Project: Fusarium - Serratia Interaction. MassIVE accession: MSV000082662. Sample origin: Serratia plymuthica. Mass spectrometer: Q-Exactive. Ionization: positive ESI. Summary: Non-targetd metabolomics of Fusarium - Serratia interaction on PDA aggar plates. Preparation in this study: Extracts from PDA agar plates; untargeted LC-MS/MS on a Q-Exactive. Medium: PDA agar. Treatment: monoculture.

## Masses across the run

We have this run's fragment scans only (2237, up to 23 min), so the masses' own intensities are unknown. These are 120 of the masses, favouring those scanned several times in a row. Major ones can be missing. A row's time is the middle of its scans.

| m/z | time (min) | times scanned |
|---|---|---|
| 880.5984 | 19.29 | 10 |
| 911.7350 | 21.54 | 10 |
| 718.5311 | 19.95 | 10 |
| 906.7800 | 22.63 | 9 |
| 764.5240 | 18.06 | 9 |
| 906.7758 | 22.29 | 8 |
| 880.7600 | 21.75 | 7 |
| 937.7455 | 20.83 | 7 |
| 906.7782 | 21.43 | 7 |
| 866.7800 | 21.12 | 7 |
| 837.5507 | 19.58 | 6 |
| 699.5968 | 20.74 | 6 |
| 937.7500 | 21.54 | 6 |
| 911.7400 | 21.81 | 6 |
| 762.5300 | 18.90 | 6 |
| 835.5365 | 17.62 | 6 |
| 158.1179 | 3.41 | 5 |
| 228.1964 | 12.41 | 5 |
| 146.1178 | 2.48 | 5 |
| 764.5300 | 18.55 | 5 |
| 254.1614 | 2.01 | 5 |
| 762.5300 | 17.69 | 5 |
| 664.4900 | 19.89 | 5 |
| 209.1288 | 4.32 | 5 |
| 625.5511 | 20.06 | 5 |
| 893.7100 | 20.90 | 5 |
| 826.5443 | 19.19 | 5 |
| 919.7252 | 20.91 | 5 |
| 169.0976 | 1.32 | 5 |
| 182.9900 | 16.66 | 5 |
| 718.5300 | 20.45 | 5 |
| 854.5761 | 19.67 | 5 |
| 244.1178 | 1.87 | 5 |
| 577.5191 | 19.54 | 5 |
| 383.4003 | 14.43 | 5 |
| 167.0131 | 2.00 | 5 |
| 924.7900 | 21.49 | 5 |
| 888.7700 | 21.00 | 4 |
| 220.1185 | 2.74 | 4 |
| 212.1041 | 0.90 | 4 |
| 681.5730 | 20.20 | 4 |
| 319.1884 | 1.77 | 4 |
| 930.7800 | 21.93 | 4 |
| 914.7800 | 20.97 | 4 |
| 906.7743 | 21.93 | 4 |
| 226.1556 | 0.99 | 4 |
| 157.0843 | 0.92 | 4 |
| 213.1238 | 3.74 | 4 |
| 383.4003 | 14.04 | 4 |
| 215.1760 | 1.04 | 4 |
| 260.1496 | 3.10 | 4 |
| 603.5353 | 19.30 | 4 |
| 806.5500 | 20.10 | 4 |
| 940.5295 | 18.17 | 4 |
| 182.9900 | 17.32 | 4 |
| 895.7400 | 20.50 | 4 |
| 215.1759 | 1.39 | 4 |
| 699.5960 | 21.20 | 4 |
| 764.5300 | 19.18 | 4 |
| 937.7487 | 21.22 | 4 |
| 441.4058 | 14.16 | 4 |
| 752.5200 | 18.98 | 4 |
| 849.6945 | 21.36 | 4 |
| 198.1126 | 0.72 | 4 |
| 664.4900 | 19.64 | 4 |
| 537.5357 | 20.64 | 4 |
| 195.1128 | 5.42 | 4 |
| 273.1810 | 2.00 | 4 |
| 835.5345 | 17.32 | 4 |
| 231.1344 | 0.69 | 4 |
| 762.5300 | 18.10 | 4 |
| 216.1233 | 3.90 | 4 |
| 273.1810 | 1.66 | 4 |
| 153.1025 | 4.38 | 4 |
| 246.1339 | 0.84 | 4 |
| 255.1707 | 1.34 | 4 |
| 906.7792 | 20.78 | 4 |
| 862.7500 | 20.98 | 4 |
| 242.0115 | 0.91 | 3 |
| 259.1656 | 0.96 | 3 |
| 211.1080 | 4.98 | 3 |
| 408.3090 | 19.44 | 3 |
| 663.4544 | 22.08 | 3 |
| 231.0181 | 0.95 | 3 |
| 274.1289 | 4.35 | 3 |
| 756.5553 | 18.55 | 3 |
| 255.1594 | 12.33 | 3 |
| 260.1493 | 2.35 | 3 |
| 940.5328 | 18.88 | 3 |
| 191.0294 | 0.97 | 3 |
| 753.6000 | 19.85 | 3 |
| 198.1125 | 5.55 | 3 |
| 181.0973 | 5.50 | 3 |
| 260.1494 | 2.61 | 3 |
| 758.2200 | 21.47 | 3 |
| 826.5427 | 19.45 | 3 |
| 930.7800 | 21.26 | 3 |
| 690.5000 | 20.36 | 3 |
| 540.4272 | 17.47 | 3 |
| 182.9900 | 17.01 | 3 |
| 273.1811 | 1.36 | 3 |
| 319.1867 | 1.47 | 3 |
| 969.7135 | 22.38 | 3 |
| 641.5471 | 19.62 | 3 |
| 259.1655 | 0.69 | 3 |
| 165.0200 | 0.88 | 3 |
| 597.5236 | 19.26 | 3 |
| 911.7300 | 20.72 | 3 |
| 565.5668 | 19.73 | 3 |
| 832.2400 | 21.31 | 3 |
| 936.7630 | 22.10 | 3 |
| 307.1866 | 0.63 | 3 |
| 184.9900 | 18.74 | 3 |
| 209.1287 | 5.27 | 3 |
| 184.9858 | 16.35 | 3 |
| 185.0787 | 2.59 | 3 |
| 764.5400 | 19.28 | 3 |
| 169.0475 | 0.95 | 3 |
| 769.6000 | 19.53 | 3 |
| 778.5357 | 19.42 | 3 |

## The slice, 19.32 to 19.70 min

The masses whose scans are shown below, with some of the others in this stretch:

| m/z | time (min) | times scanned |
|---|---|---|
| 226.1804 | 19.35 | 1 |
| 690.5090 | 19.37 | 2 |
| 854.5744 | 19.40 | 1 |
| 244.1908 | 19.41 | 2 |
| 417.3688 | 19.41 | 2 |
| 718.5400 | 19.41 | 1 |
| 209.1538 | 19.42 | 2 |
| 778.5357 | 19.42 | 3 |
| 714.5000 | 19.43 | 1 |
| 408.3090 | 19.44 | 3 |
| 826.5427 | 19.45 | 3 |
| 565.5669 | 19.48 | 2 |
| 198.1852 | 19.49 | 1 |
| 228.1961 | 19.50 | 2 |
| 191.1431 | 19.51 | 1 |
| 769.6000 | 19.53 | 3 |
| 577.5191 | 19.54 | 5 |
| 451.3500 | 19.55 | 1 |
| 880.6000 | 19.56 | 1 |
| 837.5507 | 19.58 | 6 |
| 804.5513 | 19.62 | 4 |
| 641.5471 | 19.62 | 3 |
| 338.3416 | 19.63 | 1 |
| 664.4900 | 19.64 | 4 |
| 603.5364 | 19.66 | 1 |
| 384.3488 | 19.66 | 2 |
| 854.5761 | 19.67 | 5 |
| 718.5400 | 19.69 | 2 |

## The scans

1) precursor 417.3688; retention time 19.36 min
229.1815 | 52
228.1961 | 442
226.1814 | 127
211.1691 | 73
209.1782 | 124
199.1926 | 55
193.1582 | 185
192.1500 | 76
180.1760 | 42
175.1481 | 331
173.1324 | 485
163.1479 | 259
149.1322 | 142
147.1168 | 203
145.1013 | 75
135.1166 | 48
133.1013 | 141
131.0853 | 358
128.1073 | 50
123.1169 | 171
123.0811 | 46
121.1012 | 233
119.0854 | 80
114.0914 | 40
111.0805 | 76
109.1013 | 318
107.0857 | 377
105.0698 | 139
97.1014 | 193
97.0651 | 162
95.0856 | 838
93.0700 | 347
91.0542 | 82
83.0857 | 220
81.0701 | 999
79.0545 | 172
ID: Tentative formulas, best first: C23H49N2O4+ 0.61. Under C23H49N2O4+: assigned product ions: 228.1961 C13H26NO2+, 226.1814 C13H24NO2+, 211.1691 C13H23O2+, 193.1582 C13H21O+, 175.1481 C13H19+, 173.1324 C13H17+, 163.1479 C12H19+, 149.1322 C11H17+, 147.1168 C11H15+, 145.1013 C11H13+, 135.1166 C10H15+, 133.1013 C10H13+, 131.0853 C10H11+, 128.1073 C7H14NO+, 123.1169 C9H15+, 123.0811 C8H11O+, 121.1012 C9H13+, 119.0854 C9H11+, 111.0805 C7H11O+, 109.1013 C8H13+, 107.0857 C8H11+, 105.0698 C8H9+, 97.1014 C7H13+, 97.0651 C6H9O+, 95.0856 C7H11+, 93.0700 C7H9+, 91.0542 C7H7+, 83.0857 C6H11+, 81.0701 C6H9+, 79.0545 C6H7+.

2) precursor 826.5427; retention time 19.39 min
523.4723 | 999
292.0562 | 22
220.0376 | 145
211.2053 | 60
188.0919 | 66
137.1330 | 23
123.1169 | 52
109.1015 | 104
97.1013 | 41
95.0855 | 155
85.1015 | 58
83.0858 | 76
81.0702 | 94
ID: [M+NH4]+ of C41H77O13P; a weak lead is CCCCCCCCCCCCCC(=O)OCC(COP(=O)(O)OCC(COC(=O)CCO)OC(=O)CCC)OC(=O)CCCCCCCCCCCCC or something close to it.
Peak formulas, by exact mass: 81.0702 C6H9+; 83.0858 C6H11+; 85.1015 C6H13+; 95.0855 C7H11+; 97.1013 C7H13+; 109.1015 C8H13+; 123.1169 C9H15+; 188.0919 C8H14NO4+; 211.2053 C14H27O+; 220.0376 C7H11NO5P+; 523.4723 C33H63O4+

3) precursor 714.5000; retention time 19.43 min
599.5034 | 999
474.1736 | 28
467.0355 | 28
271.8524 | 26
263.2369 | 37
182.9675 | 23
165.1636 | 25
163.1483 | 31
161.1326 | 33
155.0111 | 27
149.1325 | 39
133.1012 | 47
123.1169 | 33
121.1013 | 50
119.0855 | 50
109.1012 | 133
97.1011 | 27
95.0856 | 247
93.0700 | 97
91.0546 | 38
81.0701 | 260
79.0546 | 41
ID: A weak lead: PE 32:0, C37H74NO8P, [M+Na]+. This ion alone may not settle the call.
Peak formulas, by exact mass: 79.0546 C6H7+; 81.0701 C6H9+; 93.0700 C7H9+; 95.0856 C7H11+; 109.1012 C8H13+; 119.0855 C9H11+; 121.1013 C9H13+; 133.1012 C10H13+

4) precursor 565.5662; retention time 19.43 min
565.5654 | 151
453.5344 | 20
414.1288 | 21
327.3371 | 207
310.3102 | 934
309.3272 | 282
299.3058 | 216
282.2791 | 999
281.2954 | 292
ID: [M+H]+ of C36H72N2O2; a weak lead is N-[2-(hexadecanoylamino)ethyl]octadecanamide, CCCCCCCCCCCCCCCCCC(=O)NCCNC(=O)CCCCCCCCCCCCCCC or something close to it. Class: Fatty Acyls.
Peak formulas, by exact mass: 281.2954 C18H37N2+; 282.2791 C18H36NO+; 299.3058 C18H39N2O+; 309.3272 C20H41N2+; 310.3102 C20H40NO+; 327.3371 C20H43N2O+; 565.5654 C36H73N2O2+ precursor

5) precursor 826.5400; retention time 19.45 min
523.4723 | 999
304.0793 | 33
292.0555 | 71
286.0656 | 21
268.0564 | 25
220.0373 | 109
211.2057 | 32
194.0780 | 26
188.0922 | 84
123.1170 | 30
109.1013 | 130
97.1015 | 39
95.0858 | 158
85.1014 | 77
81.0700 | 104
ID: [M+NH4]+ of C41H77O13P; a weak lead is CCCCCCCCCCCCCC(=O)OCC(COP(=O)(O)OCC(COC(=O)CCO)OC(=O)CCC)OC(=O)CCCCCCCCCCCCC or something close to it.
Peak formulas, by exact mass: 81.0700 C6H9+; 85.1014 C6H13+; 95.0858 C7H11+; 109.1013 C8H13+; 188.0922 C8H14NO4+; 220.0373 C7H11NO5P+; 523.4723 C33H63O4+

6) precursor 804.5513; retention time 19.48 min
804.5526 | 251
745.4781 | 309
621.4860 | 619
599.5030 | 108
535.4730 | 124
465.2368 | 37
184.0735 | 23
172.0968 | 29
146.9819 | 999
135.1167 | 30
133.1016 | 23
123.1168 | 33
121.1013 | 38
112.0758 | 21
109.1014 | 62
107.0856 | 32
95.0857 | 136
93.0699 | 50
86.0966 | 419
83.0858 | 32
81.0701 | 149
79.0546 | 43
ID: A weak lead: PC 36:4, C44H80NO8P, [M+Na]+.
Peak formulas, by exact mass: 79.0546 C6H7+; 81.0701 C6H9+; 86.0966 C5H12N+; 93.0699 C7H9+; 95.0857 C7H11+; 109.1014 C8H13+; 146.9819 C2H5NaO4P+; 745.4781 C41H71NaO8P+ (loss of C3H9N); 804.5526 C44H80NNaO8P+ precursor

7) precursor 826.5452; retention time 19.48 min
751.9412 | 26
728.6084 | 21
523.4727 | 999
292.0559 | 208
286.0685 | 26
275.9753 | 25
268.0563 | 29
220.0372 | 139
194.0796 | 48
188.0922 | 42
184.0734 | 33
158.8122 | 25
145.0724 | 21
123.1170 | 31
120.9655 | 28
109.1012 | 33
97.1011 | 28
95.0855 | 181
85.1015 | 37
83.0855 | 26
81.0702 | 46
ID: [M+NH4]+ of C41H77O13P; a weak lead is CCCCCCCCCCCCCC(=O)OCC(COP(=O)(O)OCC(COC(=O)CCO)OC(=O)CCC)OC(=O)CCCCCCCCCCCCC or something close to it.
Peak formulas, by exact mass: 81.0702 C6H9+; 95.0855 C7H11+; 188.0922 C8H14NO4+; 220.0372 C7H11NO5P+; 523.4727 C33H63O4+

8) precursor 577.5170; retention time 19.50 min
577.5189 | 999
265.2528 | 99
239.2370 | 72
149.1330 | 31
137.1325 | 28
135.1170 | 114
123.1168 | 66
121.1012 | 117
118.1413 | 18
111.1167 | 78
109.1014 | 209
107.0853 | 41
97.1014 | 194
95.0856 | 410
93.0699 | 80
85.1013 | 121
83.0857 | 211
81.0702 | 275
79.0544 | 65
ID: Ion formula C37H69O4+; adduct and structure open.
Peak formulas, by exact mass: 79.0544 C6H7+; 81.0702 C6H9+; 83.0857 C6H11+; 85.1013 C6H13+; 93.0699 C7H9+; 95.0856 C7H11+; 97.1014 C7H13+; 107.0853 C8H11+; 109.1014 C8H13+; 111.1167 C8H15+; 121.1012 C9H13+; 123.1168 C9H15+; 135.1170 C10H15+; 137.1325 C10H17+; 149.1330 C11H17+; 239.2370 C16H31O+; 265.2528 C18H33O+; 577.5189 C37H69O4+ precursor

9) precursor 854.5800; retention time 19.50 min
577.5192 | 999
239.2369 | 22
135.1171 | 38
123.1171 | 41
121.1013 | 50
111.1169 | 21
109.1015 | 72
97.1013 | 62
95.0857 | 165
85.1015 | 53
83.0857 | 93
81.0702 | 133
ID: Level 3: PI 34:1 | C43H81O13P | [M+NH4]+.
Peak formulas, by exact mass: 81.0702 C6H9+; 83.0857 C6H11+; 85.1015 C6H13+; 95.0857 C7H11+; 97.1013 C7H13+; 109.1015 C8H13+; 121.1013 C9H13+; 123.1171 C9H15+; 577.5192 C37H69O4+

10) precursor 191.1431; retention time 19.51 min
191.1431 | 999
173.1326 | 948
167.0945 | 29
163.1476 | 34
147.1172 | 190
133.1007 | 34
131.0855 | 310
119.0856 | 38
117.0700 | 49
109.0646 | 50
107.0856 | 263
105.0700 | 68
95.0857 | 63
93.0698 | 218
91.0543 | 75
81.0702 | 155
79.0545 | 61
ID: Ion formula C13H19O+; adduct and structure open.
Peak formulas, by exact mass: 79.0545 C6H7+ (loss of C7H12O); 81.0702 C6H9+ (loss of C7H10O); 91.0543 C7H7+ (loss of C6H12O); 93.0698 C7H9+ (loss of C6H10O); 95.0857 C7H11+ (loss of C6H8O); 105.0700 C8H9+ (loss of C5H10O); 107.0856 C8H11+ (loss of C5H8O); 109.0646 C7H9O+ (loss of C6H10); 117.0700 C9H9+ (loss of C4H10O); 131.0855 C10H11+ (loss of C3H8O); 147.1172 C11H15+ (loss of C2H4O); 173.1326 C13H17+ (loss of H2O); 191.1431 C13H19O+ precursor

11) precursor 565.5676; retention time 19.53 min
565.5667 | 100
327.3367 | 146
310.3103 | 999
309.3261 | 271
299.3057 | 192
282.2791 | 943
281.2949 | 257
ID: [M+H]+ of C36H72N2O2; a weak lead is N-[2-(hexadecanoylamino)ethyl]octadecanamide, CCCCCCCCCCCCCCCCCC(=O)NCCNC(=O)CCCCCCCCCCCCCCC or something close to it.
Peak formulas, by exact mass: 281.2949 C18H37N2+; 282.2791 C18H36NO+; 299.3057 C18H39N2O+; 309.3261 C20H41N2+; 310.3103 C20H40NO+; 327.3367 C20H43N2O+; 565.5667 C36H73N2O2+ precursor

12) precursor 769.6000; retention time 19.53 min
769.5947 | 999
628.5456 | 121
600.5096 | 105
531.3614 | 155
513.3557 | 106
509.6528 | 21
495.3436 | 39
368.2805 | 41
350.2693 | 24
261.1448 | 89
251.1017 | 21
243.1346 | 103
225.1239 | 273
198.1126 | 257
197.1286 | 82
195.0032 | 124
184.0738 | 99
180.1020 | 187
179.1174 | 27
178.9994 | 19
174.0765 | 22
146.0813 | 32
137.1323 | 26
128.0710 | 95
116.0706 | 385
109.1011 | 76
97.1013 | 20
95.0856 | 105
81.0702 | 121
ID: Low-mass fragments fit 146.0813 C6H12NO3+, 137.1323 C10H17+, 128.0710 C6H10NO2+, 116.0706 C5H10NO2+, 109.1011 C8H13+, 97.1013 C7H13+, 95.0856 C7H11+, 81.0702 C6H9+.

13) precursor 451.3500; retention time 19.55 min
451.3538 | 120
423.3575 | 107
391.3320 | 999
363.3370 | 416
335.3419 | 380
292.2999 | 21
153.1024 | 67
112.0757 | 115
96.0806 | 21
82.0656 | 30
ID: Ion formula C26H47N2O4+; adduct and structure open.
Peak formulas, by exact mass: 112.0757 C6H10NO+; 153.1024 C8H13N2O+; 335.3419 C22H43N2+ (loss of C4H4O4); 363.3370 C23H43N2O+ (loss of C3H4O3); 391.3320 C24H43N2O2+ (loss of C2H4O2); 423.3575 C25H47N2O3+ (loss of CO); 451.3538 C26H47N2O4+ precursor

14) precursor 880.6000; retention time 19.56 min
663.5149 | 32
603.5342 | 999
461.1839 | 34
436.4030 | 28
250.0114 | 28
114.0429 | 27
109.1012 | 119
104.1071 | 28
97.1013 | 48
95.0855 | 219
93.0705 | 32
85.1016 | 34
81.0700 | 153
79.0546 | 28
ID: Low-mass fragments fit 109.1012 C8H13+, 95.0855 C7H11+, 81.0700 C6H9+.

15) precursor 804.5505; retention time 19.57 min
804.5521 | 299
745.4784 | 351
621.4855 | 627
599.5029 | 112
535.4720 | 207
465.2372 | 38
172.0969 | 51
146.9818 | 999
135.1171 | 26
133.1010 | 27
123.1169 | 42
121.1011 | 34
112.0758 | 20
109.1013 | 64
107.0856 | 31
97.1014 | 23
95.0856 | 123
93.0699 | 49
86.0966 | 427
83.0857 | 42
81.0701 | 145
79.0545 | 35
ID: A weak lead: PC 36:4, C44H80NO8P, [M+Na]+.
Peak formulas, by exact mass: 81.0701 C6H9+; 83.0857 C6H11+; 86.0966 C5H12N+; 93.0699 C7H9+; 95.0856 C7H11+; 109.1013 C8H13+; 123.1169 C9H15+; 146.9818 C2H5NaO4P+; 172.0969 C8H14NO3+; 745.4784 C41H71NaO8P+ (loss of C3H9N); 804.5521 C44H80NNaO8P+ precursor

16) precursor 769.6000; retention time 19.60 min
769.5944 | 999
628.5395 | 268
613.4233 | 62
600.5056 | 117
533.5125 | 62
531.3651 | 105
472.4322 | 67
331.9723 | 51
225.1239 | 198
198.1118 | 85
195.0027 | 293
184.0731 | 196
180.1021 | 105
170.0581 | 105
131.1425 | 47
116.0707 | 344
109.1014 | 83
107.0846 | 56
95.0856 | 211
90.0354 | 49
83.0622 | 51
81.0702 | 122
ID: Low-mass fragments fit 131.1425 C8H19O+, 116.0707 C5H10NO2+, 109.1014 C8H13+, 95.0856 C7H11+, 81.0702 C6H9+.

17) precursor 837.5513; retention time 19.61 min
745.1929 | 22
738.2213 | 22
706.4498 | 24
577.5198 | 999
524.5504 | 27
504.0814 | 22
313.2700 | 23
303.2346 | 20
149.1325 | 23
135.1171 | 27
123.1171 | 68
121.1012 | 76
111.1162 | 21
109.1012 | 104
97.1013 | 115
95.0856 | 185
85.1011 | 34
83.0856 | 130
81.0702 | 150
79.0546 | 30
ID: Ion C43H82O13P+, likely [M+H]+ of C43H81O13P; structure open.
Peak formulas, by exact mass: 81.0702 C6H9+; 83.0856 C6H11+; 95.0856 C7H11+; 97.1013 C7H13+; 109.1012 C8H13+; 121.1012 C9H13+; 123.1171 C9H15+; 577.5198 C37H69O4+

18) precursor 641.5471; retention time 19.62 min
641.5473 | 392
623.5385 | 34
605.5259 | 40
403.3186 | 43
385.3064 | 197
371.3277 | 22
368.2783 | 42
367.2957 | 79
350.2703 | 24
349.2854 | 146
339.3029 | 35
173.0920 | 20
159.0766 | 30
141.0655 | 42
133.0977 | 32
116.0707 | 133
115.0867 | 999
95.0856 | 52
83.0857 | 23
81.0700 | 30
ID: Ion C37H73N2O6+, likely [M+H]+ of C37H72N2O6; structure open. Class: Carboxylic acids and derivatives.
Peak formulas, by exact mass: 95.0856 C7H11+; 115.0867 C5H11N2O+; 116.0707 C5H10NO2+; 141.0655 C6H9N2O2+; 349.2854 C21H37N2O2+; 367.2957 C21H39N2O3+; 368.2783 C21H38NO4+; 385.3064 C21H41N2O4+; 403.3186 C21H43N2O5+; 605.5259 C37H69N2O4+ (loss of 2 H2O); 641.5473 C37H73N2O6+ precursor

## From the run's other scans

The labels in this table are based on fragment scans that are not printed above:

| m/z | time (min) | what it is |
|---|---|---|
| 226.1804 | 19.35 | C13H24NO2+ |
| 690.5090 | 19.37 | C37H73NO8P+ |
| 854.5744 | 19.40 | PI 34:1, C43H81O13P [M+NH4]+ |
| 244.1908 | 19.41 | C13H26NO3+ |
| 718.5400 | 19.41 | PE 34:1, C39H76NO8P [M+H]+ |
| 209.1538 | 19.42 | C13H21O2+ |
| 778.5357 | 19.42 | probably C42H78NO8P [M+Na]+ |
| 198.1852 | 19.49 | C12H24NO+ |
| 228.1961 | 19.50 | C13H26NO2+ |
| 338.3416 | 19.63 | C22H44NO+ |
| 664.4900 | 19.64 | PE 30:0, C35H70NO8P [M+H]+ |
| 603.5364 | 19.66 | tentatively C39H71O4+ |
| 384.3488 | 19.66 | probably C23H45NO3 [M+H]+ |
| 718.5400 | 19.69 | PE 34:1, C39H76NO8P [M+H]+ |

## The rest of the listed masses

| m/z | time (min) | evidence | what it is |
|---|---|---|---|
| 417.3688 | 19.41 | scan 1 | unknown |
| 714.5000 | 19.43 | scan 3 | tentatively PE 32:0, C37H74NO8P [M+Na]+ |
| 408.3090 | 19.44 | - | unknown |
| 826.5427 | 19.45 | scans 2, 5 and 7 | tentatively CCCCCCCCCCCCCC(=O)OCC(COP(=O)(O)OCC(COC(=O)CCO)OC(=O)CCC)OC(=O)CCCCCCCCCCCCC or an isomer, C41H77O13P [M+NH4]+ |
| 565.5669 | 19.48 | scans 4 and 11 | tentatively N-[2-(hexadecanoylamino)ethyl]octadecanamide or an isomer, C36H72N2O2 [M+H]+, usually a lab contaminant |
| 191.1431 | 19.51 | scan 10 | C13H19O+ |
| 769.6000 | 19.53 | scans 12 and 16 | unknown |
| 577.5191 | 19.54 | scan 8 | C37H69O4+ |
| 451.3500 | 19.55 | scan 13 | C26H47N2O4+ |
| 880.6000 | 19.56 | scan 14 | unknown |
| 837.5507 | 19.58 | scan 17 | probably C43H81O13P [M+H]+ |
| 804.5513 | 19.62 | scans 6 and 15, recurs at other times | tentatively PC 36:4, C44H80NO8P [M+Na]+ (perhaps background, or a peak's tail) |
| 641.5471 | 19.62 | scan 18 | probably C37H72N2O6 [M+H]+ |
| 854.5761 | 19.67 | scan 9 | PI 34:1, C43H81O13P [M+NH4]+ |